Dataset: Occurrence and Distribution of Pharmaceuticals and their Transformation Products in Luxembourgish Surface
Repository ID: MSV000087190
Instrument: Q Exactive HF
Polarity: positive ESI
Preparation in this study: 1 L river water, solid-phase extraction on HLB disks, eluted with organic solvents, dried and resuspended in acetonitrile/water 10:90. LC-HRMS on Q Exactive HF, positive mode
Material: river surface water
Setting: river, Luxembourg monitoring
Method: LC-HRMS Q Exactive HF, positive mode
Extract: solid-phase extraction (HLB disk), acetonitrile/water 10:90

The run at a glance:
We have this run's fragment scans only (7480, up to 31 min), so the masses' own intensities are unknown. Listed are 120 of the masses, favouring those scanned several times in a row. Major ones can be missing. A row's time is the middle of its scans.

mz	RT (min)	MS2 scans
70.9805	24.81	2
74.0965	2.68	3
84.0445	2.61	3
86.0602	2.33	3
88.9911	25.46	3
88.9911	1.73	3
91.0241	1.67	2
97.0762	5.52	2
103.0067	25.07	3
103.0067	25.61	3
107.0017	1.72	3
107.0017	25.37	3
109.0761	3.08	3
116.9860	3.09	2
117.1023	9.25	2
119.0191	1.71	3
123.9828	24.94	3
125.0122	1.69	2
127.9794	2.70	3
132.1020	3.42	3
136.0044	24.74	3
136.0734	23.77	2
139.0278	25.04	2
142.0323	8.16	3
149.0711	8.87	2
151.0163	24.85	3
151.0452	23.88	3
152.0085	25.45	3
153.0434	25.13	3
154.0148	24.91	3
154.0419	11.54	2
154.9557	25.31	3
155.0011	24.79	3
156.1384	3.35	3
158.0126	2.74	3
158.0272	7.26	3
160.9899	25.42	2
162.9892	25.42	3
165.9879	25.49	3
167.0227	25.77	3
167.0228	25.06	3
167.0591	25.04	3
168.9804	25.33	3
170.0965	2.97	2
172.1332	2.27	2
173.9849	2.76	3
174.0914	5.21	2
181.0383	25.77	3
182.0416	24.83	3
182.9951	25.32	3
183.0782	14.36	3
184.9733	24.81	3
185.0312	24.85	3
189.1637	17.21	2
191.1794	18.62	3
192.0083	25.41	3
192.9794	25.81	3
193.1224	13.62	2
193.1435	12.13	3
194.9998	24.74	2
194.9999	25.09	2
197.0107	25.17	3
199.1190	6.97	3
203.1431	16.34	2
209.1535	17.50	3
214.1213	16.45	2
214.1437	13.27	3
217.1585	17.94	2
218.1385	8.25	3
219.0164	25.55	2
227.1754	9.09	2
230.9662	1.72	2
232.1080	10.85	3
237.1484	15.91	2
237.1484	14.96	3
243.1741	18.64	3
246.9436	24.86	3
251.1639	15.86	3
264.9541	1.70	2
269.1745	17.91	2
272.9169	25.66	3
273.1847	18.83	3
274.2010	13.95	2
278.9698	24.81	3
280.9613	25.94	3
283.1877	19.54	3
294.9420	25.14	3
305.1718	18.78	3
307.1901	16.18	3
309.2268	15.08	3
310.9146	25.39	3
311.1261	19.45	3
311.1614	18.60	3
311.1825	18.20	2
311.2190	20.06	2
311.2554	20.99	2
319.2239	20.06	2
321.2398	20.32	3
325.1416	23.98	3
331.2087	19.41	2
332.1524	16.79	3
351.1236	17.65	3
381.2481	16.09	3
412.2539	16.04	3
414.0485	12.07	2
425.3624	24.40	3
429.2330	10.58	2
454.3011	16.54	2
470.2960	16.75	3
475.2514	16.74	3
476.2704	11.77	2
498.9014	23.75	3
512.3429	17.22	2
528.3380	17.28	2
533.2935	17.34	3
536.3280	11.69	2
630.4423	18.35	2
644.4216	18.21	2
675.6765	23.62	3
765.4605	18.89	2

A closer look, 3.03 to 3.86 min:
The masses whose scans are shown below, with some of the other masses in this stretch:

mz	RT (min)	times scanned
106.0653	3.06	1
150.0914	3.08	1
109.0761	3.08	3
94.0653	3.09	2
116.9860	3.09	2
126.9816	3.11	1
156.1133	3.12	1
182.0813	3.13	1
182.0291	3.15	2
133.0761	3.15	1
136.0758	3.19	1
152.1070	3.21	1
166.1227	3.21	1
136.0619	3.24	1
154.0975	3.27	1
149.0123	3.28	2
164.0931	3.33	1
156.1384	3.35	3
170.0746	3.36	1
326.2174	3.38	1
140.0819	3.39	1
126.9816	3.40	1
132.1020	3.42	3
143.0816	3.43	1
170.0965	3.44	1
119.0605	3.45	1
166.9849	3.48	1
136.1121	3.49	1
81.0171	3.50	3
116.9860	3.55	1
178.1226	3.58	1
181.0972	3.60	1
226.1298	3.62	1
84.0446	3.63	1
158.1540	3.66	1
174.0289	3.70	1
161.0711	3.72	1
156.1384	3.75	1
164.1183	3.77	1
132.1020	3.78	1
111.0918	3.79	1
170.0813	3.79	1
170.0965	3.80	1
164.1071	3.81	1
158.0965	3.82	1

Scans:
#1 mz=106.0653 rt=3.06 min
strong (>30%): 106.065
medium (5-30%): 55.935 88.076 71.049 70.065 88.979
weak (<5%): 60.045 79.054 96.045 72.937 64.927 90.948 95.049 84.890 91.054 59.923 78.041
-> Best ion formula, uncertain: C7H8N+.

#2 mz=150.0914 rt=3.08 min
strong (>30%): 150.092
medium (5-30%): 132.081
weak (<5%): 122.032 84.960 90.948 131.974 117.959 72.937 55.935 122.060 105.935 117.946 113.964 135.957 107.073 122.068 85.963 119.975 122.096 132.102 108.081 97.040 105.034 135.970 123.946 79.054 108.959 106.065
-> Likely formula C9H11NO ([M+H]+, ion C9H12NO+).

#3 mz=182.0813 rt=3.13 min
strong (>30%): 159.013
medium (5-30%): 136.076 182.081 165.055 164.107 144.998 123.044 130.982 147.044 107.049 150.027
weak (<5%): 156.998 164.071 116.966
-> The ion is C9H12NO3+. A better scan would help confirm this.

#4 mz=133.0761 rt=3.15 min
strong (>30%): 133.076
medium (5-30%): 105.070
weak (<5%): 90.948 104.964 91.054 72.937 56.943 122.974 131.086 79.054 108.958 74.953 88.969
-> The ion is C8H9N2+.

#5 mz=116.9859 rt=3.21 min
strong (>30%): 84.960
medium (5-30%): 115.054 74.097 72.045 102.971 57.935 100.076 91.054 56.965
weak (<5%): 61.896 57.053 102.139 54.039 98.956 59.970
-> Probably not a sample metabolite as such: calcium adduct ion, CaC2H5O3+. Confidence 0.72.

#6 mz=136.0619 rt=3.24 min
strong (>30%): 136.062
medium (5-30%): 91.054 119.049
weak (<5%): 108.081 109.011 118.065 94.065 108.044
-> The ion is C5H6N5+.

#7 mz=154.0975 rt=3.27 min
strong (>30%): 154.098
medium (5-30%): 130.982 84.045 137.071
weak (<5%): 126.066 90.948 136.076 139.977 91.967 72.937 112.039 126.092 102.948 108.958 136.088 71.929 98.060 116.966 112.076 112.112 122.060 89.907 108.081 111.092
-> Likely formula C7H11N3O ([M+H]+, ion C7H12N3O+).

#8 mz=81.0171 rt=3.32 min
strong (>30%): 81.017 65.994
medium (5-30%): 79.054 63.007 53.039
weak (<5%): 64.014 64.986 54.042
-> Precursor loses H2O to 63.007.

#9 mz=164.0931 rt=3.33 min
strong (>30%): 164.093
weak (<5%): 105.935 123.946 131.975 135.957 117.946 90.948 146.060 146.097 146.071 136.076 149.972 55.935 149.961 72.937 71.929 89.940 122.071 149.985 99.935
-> Fragments with one fitting formula: 136.076 C8H10NO+, 122.071 C6H8N3+.

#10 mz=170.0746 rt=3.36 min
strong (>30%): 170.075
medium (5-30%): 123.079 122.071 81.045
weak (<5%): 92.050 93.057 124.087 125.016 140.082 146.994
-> Likely formula C7H11N3S ([M+H]+, ion C7H12N3S+). Confidence 0.76. Likely class: Diazines.
Ranked candidates for C7H11N3S [M+H]+:
  2-methyl-5-(methylsulfanylmethyl)pyrimidin-4-amine, CSCc1cnc(C)nc1N, p=0.47
  none of these, p=0.53
Assigned peaks:
  81.045 C4H5N2+
  92.050 C6H6N+
  122.071 C6H8N3+
  123.079 C6H9N3+•
  124.087 C6H10N3+
  170.075 C7H12N3S+ (precursor)

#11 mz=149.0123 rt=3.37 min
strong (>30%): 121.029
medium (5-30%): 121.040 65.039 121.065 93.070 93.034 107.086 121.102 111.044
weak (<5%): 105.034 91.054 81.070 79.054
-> No annotation.

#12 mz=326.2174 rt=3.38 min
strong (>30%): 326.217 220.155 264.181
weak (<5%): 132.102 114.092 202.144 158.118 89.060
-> Tentatively OCCOCCOCCN(CCOCCO)CCOCCO (C14H31NO7, [M+H]+). Confidence 0.68.
Ranked candidates for C14H31NO7 [M+H]+:
  OCCOCCOCCN(CCOCCO)CCOCCO, p=0.68
  2-[bis[2-[2-(2-hydroxyethoxy)ethoxy]ethyl]amino]ethanol, OCCOCCOCCN(CCO)CCOCCOCCO, p=0.09
  none of these, p=0.23
Assigned peaks:
  114.092 C6H12NO+
  132.102 C6H14NO2+
  158.118 C8H16NO2+
  220.155 C10H22NO4+
  264.181 C12H26NO5+
  326.217 C14H32NO7+ (precursor)

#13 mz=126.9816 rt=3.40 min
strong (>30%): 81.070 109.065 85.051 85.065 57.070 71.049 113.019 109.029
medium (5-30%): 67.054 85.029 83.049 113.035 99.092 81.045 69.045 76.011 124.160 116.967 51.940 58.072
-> Not annotated.

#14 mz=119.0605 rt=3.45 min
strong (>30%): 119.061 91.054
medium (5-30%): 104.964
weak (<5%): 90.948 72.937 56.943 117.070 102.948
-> Likely formula C7H6N2 ([M+H]+, ion C7H7N2+).

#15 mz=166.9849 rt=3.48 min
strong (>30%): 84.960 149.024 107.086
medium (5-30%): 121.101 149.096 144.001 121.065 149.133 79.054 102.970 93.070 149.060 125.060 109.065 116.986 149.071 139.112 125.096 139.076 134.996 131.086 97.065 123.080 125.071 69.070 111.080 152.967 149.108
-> Not annotated.

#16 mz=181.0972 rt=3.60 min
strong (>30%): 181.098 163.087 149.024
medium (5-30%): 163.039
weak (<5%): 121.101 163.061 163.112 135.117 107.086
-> Best ion formula, uncertain: C9H13N2O2+. Confidence 0.81.
Assigned peaks:
  163.087 C9H11N2O+
  181.098 C9H13N2O2+ (precursor)

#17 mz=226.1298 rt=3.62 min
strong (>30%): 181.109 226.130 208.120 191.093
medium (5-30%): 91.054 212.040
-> Likely formula C9H15N5O2 ([M+H]+, ion C9H16N5O2+). Confidence 0.98.
Assigned peaks:
  181.109 C8H13N4O+
  191.093 C9H11N4O+
  208.120 C9H14N5O+
  226.130 C9H16N5O2+ (precursor)

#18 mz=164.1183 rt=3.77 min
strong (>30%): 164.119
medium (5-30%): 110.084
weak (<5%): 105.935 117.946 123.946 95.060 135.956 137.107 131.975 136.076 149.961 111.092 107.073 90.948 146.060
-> Best ion formula, uncertain: C9H14N3+. Confidence 0.51.
Assigned peaks:
  95.060 C5H7N2+
  111.092 C6H11N2+
  137.107 C8H13N2+
  164.119 C9H14N3+ (precursor)

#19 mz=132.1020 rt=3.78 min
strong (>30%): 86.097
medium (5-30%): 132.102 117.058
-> Tentatively Isoleucine, CCC(C)C(N)C(=O)O or a related isomer (C6H13NO2, [M+H]+). Confidence 0.52. Likely class: Carboxylic acids and derivatives.
Assigned peaks:
  86.097 C5H12N+
  132.102 C6H14NO2+ (precursor)

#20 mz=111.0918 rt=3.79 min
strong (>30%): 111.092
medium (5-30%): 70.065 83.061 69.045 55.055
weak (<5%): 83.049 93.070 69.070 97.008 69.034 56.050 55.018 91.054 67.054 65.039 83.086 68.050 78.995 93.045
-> The ion is C6H11N2+. Confidence 1.00.
Assigned peaks:
  55.055 C4H7+
  56.050 C3H6N+
  65.039 C5H5+
  67.054 C5H7+
  68.050 C4H6N+
  69.045 C3H5N2+
  69.070 C5H9+
  70.065 C4H8N+
  83.061 C4H7N2+
  111.092 C6H11N2+ (precursor)

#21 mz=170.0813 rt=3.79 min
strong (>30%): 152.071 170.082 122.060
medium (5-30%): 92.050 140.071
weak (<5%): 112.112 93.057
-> Likely (3,4-dimethoxy-2-pyridinyl)methanol, COc1ccnc(CO)c1OC (C8H11NO3, [M+H]+). Confidence 0.72. Likely class: Pyridines and derivatives.
Ranked candidates for C8H11NO3 [M+H]+:
  (3,4-dimethoxy-2-pyridinyl)methanol, COc1ccnc(CO)c1OC, p=0.72
  none of these, p=0.28
Assigned peaks:
  92.050 C6H6N+
  122.060 C7H8NO+
  140.071 C7H10NO2+
  152.071 C8H10NO2+
  170.082 C8H12NO3+ (precursor)

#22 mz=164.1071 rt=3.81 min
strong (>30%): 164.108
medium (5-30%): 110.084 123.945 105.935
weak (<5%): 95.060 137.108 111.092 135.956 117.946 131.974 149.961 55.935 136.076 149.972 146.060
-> Fragments with one fitting formula: 136.076 C8H10NO+, 95.060 C5H7N2+.

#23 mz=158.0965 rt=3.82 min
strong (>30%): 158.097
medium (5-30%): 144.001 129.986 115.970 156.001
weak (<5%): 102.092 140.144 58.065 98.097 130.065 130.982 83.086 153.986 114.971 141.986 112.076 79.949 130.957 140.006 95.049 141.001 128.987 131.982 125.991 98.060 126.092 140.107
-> Best ion formula, uncertain: C11H12N+. This spectrum alone may not be enough to confirm it.

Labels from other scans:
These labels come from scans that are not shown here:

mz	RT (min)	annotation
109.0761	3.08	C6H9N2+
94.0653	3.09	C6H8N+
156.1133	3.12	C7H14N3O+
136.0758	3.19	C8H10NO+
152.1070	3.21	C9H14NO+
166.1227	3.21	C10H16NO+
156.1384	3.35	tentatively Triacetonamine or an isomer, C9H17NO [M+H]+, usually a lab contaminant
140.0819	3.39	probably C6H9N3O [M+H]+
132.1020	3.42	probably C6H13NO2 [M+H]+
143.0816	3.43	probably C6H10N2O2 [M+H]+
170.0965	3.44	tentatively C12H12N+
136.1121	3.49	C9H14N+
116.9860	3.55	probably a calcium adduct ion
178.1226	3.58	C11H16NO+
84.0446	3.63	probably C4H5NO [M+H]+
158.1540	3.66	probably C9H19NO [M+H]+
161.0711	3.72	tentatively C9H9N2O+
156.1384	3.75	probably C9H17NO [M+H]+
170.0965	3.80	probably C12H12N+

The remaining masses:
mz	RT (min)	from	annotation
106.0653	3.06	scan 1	tentatively C7H8N+
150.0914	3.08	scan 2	probably C9H11NO [M+H]+
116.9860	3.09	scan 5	probably a calcium adduct ion
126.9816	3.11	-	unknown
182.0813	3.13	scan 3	probably C9H12NO3+
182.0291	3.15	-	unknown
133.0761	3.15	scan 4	probably C8H9N2+
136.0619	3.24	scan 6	probably C5H6N5+
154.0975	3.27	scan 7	probably C7H11N3O [M+H]+
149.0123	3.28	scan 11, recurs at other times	unknown (perhaps background, or a peak's tail)
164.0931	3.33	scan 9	unknown
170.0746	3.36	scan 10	probably C7H11N3S [M+H]+
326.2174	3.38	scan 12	tentatively OCCOCCOCCN(CCOCCO)CCOCCO, C14H31NO7 [M+H]+, usually a lab contaminant
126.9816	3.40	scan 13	unknown
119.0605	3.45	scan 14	probably C7H6N2 [M+H]+
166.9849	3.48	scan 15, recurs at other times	unknown (perhaps background, or a peak's tail)
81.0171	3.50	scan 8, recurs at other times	unknown (perhaps background, or a peak's tail)
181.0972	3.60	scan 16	tentatively C9H13N2O2+
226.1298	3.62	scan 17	probably C9H15N5O2 [M+H]+
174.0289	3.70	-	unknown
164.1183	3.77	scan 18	tentatively C9H14N3+
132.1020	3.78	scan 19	tentatively Isoleucine or an isomer, C6H13NO2 [M+H]+
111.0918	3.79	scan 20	C6H11N2+
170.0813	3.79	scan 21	likely (3,4-dimethoxy-2-pyridinyl)methanol, C8H11NO3 [M+H]+
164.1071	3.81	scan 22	unknown
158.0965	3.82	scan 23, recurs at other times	tentatively C11H12N+ (perhaps background, or a peak's tail)